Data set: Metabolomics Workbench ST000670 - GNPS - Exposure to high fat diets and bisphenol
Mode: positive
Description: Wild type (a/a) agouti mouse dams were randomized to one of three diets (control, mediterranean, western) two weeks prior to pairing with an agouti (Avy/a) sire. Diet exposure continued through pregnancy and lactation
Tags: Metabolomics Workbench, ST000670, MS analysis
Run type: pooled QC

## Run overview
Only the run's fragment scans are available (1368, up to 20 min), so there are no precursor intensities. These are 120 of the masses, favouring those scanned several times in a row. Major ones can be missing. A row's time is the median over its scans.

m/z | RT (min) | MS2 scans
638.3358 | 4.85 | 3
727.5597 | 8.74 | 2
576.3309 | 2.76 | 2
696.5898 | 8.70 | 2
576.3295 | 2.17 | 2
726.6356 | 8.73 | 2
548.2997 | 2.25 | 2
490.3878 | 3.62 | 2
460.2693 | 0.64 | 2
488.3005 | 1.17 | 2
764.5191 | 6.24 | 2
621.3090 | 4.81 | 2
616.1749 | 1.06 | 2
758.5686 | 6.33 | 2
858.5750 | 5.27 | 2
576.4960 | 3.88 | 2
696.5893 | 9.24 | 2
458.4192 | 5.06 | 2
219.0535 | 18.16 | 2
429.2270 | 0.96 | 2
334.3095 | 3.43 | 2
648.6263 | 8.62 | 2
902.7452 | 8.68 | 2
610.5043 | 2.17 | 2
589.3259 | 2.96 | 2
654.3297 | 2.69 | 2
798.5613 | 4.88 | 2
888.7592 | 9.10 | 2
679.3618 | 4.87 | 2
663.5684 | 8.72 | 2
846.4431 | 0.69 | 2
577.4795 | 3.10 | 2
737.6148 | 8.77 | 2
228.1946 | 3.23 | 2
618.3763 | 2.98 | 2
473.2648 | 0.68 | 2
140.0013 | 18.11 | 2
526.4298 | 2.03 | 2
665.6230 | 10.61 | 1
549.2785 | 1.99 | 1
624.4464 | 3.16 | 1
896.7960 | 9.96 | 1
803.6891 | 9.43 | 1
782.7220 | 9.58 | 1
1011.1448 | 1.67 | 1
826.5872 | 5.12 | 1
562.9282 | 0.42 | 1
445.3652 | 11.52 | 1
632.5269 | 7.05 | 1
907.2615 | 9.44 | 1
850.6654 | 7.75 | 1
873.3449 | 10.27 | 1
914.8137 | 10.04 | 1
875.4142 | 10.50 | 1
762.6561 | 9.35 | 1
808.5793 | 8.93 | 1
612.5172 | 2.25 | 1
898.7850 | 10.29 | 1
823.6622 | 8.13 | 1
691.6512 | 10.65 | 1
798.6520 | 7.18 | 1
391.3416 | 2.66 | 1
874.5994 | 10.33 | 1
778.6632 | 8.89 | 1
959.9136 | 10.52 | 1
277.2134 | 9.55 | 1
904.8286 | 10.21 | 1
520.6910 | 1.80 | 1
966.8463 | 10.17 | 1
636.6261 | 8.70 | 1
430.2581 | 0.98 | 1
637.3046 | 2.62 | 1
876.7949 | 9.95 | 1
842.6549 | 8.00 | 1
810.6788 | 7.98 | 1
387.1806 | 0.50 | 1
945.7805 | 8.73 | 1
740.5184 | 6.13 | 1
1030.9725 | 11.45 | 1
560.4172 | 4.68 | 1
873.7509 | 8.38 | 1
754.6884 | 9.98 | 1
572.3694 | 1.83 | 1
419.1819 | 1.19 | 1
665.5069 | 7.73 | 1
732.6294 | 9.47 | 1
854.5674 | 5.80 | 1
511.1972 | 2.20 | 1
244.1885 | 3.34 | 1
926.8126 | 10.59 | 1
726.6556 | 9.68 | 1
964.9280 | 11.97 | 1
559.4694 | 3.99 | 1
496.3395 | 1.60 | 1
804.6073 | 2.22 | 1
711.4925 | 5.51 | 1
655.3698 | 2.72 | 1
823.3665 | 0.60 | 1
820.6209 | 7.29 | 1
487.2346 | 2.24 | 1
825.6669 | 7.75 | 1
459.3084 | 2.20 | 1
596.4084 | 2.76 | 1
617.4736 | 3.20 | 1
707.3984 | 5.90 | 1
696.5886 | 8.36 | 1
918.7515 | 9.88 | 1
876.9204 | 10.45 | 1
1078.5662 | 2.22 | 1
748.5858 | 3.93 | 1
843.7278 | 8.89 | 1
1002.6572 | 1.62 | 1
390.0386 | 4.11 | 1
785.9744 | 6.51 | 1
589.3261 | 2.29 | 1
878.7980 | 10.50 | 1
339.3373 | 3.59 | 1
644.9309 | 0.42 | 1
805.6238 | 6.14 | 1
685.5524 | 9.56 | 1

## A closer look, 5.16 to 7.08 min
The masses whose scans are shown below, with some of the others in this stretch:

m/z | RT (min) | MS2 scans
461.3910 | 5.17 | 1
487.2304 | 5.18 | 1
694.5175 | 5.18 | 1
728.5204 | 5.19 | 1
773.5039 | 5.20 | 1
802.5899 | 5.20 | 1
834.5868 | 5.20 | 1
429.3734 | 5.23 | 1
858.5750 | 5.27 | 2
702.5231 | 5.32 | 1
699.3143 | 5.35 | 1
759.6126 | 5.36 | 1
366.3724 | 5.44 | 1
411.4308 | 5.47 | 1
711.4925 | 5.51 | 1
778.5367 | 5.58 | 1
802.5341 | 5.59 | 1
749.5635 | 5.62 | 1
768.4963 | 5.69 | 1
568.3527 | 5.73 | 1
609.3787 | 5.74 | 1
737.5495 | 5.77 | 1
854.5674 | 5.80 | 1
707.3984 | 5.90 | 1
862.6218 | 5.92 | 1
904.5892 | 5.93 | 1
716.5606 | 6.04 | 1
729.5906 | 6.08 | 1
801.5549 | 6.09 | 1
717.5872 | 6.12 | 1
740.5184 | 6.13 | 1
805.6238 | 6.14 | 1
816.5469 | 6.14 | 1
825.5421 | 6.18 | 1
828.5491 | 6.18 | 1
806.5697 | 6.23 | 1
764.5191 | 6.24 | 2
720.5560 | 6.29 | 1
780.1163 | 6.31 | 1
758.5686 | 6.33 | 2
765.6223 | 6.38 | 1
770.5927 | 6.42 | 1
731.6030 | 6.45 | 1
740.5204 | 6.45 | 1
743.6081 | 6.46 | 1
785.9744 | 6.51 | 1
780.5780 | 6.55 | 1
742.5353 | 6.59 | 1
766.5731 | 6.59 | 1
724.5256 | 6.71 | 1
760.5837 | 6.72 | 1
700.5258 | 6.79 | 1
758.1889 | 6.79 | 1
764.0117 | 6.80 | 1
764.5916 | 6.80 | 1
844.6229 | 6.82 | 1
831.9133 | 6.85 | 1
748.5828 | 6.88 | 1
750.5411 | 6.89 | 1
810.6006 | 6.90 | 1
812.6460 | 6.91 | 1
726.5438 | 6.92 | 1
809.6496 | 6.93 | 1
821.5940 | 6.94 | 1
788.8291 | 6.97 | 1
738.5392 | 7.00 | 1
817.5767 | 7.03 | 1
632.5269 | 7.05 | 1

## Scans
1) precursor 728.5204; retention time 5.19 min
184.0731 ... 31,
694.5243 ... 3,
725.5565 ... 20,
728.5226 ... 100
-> Fragments are those of a phosphatidylcholine. Mass fits PC 32:3, C40H74NO8P, as [M+H]+.
Fragment ions: 728.5226 C40H75NO8P+ precursor; 184.0731 C5H15NO4P+

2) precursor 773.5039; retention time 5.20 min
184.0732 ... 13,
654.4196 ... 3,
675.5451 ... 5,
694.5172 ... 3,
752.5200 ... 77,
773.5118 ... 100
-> Best ion formula, uncertain: C45H74O8P+.

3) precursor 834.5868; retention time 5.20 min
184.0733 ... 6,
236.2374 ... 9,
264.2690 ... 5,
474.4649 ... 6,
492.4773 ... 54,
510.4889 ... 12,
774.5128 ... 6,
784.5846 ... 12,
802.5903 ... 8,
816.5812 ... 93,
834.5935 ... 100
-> Tentatively the lipid Hex2Cer 32:1;O2 (C44H83NO13, [M+H]+).
Fragment ions: 834.5935 C44H84NO13+ precursor; 816.5812 C44H82NO12+; 510.4889 C32H64NO3+; 492.4773 C32H62NO2+; 474.4649 C32H60NO+; 264.2690 C18H34N+; 236.2374 C16H30N+

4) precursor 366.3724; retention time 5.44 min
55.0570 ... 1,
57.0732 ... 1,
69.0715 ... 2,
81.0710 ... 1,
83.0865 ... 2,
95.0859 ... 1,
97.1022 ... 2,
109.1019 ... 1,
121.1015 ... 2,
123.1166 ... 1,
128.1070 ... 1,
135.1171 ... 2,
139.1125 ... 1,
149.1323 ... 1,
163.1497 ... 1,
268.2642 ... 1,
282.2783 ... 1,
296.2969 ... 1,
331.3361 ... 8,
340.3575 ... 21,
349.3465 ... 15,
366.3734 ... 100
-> Ion formula C24H48NO+; adduct and structure open.
Fragment ions: 366.3734 C24H48NO+ precursor; 349.3465 C24H45O+; 340.3575 C22H46NO+; 331.3361 C24H43+; 296.2969 C19H38NO+; 282.2783 C18H36NO+; 268.2642 C17H34NO+; 149.1323 C11H17+; 139.1125 C9H15O+; 135.1171 C10H15+; 128.1070 C7H14NO+; 123.1166 C9H15+; 121.1015 C9H13+; 109.1019 C8H13+; 97.1022 C7H13+; 95.0859 C7H11+; 83.0865 C6H11+; 81.0710 C6H9+

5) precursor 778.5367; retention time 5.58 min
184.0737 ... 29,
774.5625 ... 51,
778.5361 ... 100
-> Level 3: PC 36:6 | C44H76NO8P | [M+H]+.
Fragment ions: 778.5361 C44H77NO8P+ precursor; 184.0737 C5H15NO4P+

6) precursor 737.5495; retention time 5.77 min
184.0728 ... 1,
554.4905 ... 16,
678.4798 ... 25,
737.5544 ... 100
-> Likely formula C40H79N2O6P ([M+Na]+, ion C40H79N2NaO6P+).
Fragment ions: 737.5544 C40H79N2NaO6P+ precursor; 678.4798 C37H70NNaO6P+

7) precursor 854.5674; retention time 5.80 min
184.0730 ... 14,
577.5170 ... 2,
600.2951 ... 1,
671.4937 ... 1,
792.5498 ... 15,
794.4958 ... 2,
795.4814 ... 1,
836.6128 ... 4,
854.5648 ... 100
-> [M+H]+ of PC 42:10, C50H80NO8P (rule-based lipid annotation). Only the total of carbons and double bonds is known.
Fragment ions: 854.5648 C50H81NO8P+ precursor; 577.5170 C37H69O4+; 184.0730 C5H15NO4P+

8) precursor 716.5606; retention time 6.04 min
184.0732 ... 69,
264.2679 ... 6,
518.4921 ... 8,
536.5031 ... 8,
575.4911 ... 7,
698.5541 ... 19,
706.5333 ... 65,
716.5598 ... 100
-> [M+H]+ of PC O-32:2, C40H78NO7P (rule-based lipid annotation).
Fragment ions: 716.5598 C40H79NO7P+ precursor; 536.5031 C34H66NO3+; 518.4921 C34H64NO2+; 264.2679 C18H34N+; 184.0732 C5H15NO4P+

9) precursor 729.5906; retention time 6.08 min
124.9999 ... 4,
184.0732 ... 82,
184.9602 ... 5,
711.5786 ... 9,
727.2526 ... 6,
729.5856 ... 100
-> Lipid: SM 36:2;O2 (C41H81N2O6P, [M+H]+). Only the total of carbons and double bonds is known.
Fragment ions: 729.5856 C41H82N2O6P+ precursor; 711.5786 C41H80N2O5P+; 184.0732 C5H15NO4P+; 124.9999 C2H6O4P+

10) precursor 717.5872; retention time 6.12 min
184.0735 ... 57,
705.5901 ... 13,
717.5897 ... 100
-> Lipid SM 35:1;O2 (C40H81N2O6P, [M+H]+); chains and positions are not fixed.
Fragment ions: 717.5897 C40H82N2O6P+ precursor; 184.0735 C5H15NO4P+

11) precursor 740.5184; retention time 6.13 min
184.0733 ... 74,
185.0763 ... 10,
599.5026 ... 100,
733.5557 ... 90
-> Ion formula C41H75NO8P+; adduct and structure open. Class: Glycerophospholipids.
Fragment ions: 599.5026 C39H67O4+; 184.0733 C5H15NO4P+

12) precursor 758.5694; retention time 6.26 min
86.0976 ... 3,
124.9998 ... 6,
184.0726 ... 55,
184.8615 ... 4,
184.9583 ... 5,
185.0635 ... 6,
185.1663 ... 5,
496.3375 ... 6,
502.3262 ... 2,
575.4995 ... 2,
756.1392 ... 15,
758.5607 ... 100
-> PC 34:2, C42H80NO8P, [M+H]+; phosphatidylcholine by its class-specific fragments.
Fragment ions: 496.3375 C24H51NO7P+; 184.0726 C5H15NO4P+; 124.9998 C2H6O4P+

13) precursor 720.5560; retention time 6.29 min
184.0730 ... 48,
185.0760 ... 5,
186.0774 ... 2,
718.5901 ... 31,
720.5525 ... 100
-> Level 3: PC 31:0 | C39H78NO8P | [M+H]+.
Fragment ions: 720.5525 C39H79NO8P+ precursor; 184.0730 C5H15NO4P+

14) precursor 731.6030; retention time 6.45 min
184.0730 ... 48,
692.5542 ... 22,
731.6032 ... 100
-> Fragments are those of a sphingomyelin. Mass fits SM 36:1;O2, C41H83N2O6P, as [M+H]+.
Fragment ions: 731.6032 C41H84N2O6P+ precursor; 184.0730 C5H15NO4P+

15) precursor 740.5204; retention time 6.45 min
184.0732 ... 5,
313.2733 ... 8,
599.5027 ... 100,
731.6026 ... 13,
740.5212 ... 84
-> Ion formula C41H75NO8P+; adduct and structure open. Class: Glycerophospholipids.
Fragment ions: 740.5212 C41H75NO8P+ precursor; 599.5027 C39H67O4+; 313.2733 C19H37O3+; 184.0732 C5H15NO4P+

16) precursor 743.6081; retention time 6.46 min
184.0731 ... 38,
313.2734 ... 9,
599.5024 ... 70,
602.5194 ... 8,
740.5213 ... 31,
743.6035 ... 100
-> SM 37:2;O2, C42H83N2O6P, [M+H]+; sphingomyelin by its class-specific fragments.
Fragment ions: 743.6035 C42H84N2O6P+ precursor; 313.2734 C19H37O3+; 184.0731 C5H15NO4P+

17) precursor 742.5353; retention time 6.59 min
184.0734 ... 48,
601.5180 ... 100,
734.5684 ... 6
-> Ion formula C41H77NO8P+; adduct and structure open. Class: Glycerophospholipids.
Fragment ions: 601.5180 C39H69O4+; 184.0734 C5H15NO4P+

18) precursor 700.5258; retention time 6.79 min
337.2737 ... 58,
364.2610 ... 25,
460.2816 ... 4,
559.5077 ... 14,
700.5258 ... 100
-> Ion formula C39H75NO7P+; adduct and structure open. Class: Glycerophospholipids.
Fragment ions: 700.5258 C39H75NO7P+ precursor; 559.5077 C37H67O3+; 460.2816 C23H43NO6P+; 364.2610 C18H39NO4P+; 337.2737 C21H37O3+

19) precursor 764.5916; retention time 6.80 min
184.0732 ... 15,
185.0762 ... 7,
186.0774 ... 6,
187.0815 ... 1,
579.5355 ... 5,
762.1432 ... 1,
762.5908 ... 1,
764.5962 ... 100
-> Best ion formula, uncertain: C43H84NNaO6P+. This ion alone may not settle the call.

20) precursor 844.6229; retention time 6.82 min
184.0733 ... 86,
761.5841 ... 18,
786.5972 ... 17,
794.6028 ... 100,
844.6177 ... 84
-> Lipid: PC O-42:8 (C50H86NO7P, [M+H]+).
Fragment ions: 844.6177 C50H87NO7P+ precursor; 794.6028 C46H85NO7P+; 786.5972 C48H83O6P+•; 761.5841 C46H82O6P+; 184.0733 C5H15NO4P+

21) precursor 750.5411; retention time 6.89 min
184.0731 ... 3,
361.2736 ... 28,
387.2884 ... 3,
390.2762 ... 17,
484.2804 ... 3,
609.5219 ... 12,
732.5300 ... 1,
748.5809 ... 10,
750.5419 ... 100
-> Ion formula C43H77NO7P+; adduct and structure open. Class: Glycerophospholipids.
Fragment ions: 750.5419 C43H77NO7P+ precursor; 732.5300 C43H75NO6P+; 484.2804 C25H43NO6P+; 390.2762 C20H41NO4P+; 387.2884 C25H39O3+; 361.2736 C23H37O3+; 184.0731 C5H15NO4P+

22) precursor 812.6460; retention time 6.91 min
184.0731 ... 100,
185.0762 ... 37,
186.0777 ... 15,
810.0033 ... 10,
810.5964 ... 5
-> The ion is best explained as C47H91NO7P+.
Fragment ions: 184.0731 C5H15NO4P+

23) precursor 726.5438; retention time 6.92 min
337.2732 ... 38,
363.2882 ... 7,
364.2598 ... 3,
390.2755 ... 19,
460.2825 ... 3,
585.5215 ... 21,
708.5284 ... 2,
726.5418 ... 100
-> Lipid PE O-36:4 (C41H76NO7P, [M+H]+); chains and positions are not fixed.
Fragment ions: 726.5418 C41H77NO7P+ precursor; 585.5215 C39H69O3+; 460.2825 C23H43NO6P+; 390.2755 C20H41NO4P+; 364.2598 C18H39NO4P+; 363.2882 C23H39O3+; 337.2732 C21H37O3+

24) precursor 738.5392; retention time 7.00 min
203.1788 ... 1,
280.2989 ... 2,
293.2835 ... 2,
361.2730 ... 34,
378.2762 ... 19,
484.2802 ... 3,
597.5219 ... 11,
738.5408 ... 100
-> Likely formula C42H76NO7P ([M+H]+, ion C42H77NO7P+). Class: Glycerophospholipids.
Fragment ions: 738.5408 C42H77NO7P+ precursor; 597.5219 C40H69O3+; 484.2802 C25H43NO6P+; 378.2762 C19H41NO4P+; 361.2730 C23H37O3+; 293.2835 C20H37O+; 280.2989 C19H38N+; 203.1788 C15H23+

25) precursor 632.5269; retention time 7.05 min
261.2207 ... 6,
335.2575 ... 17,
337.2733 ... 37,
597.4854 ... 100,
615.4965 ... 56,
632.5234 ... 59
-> Likely formula C39H66O5 ([M+NH4]+, ion C39H70NO5+). Class: Glycerolipids.
Fragment ions: 632.5234 C39H70NO5+ precursor; 615.4965 C39H67O5+; 597.4854 C39H65O4+; 337.2733 C21H37O3+; 335.2575 C21H35O3+; 261.2207 C18H29O+

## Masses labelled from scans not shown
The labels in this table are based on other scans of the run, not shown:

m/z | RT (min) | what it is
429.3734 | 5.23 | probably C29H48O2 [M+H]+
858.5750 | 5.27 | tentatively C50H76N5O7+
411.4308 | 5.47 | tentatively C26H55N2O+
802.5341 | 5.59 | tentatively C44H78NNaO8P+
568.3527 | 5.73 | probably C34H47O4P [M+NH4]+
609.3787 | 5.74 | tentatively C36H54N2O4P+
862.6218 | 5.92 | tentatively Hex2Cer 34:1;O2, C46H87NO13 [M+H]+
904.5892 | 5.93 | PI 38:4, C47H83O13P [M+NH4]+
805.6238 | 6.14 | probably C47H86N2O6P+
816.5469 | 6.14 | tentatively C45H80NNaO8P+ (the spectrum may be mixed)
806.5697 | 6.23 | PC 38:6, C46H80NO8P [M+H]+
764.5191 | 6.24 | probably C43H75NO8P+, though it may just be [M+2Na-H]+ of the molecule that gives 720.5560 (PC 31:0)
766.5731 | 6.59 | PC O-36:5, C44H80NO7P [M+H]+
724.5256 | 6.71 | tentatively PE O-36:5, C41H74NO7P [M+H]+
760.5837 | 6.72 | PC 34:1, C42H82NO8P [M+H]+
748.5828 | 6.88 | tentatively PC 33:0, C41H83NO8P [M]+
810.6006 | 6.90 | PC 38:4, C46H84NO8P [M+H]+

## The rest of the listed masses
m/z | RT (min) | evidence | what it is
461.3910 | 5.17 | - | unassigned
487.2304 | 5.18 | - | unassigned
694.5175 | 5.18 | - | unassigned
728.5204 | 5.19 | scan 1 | PC 32:3, C40H74NO8P [M+H]+
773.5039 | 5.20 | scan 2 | tentatively C45H74O8P+
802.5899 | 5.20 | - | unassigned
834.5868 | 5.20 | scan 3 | tentatively Hex2Cer 32:1;O2, C44H83NO13 [M+H]+
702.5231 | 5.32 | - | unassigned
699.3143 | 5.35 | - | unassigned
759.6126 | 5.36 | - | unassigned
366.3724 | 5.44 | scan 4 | C24H48NO+
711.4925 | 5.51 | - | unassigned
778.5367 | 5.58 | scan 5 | PC 36:6, C44H76NO8P [M+H]+
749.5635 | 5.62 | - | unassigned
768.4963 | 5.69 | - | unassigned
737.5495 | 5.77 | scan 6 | probably C40H79N2O6P [M+Na]+
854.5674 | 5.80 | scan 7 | PC 42:10, C50H80NO8P [M+H]+
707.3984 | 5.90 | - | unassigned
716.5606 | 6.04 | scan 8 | PC O-32:2, C40H78NO7P [M+H]+
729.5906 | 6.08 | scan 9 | SM 36:2;O2, C41H81N2O6P [M+H]+
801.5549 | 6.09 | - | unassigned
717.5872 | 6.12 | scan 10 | SM 35:1;O2, C40H81N2O6P [M+H]+
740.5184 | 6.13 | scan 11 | C41H75NO8P+
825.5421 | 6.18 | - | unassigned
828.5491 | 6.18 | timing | probably [M+Na]+ of the molecule that gives 806.5697 (PC 38:6)
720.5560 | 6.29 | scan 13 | PC 31:0, C39H78NO8P [M+H]+
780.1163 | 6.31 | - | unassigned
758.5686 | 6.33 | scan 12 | PC 34:2, C42H80NO8P [M+H]+
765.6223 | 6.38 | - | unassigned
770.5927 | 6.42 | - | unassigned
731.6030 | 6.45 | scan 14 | SM 36:1;O2, C41H83N2O6P [M+H]+
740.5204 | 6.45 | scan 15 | C41H75NO8P+
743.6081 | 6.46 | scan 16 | SM 37:2;O2, C42H83N2O6P [M+H]+
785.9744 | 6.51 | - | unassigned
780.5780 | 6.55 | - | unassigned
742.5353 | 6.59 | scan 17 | C41H77NO8P+
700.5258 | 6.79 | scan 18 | C39H75NO7P+
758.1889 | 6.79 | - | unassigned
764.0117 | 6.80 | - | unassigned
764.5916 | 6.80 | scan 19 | tentatively C43H84NNaO6P+
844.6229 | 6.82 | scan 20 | PC O-42:8, C50H86NO7P [M+H]+
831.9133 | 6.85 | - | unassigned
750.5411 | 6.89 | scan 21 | C43H77NO7P+
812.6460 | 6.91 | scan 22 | C47H91NO7P+
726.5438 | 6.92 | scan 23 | PE O-36:4, C41H76NO7P [M+H]+
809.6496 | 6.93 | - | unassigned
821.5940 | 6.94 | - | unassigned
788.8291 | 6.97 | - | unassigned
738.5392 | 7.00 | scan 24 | probably C42H76NO7P [M+H]+
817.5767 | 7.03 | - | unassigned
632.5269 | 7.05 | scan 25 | probably C39H66O5 [M+NH4]+

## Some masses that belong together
- At 6.23 min, 2 masses probably come from one molecule, PC 38:6 (C46H80NO8P): 806.5697 [M+H]+ and 828.5491 [M+Na]+.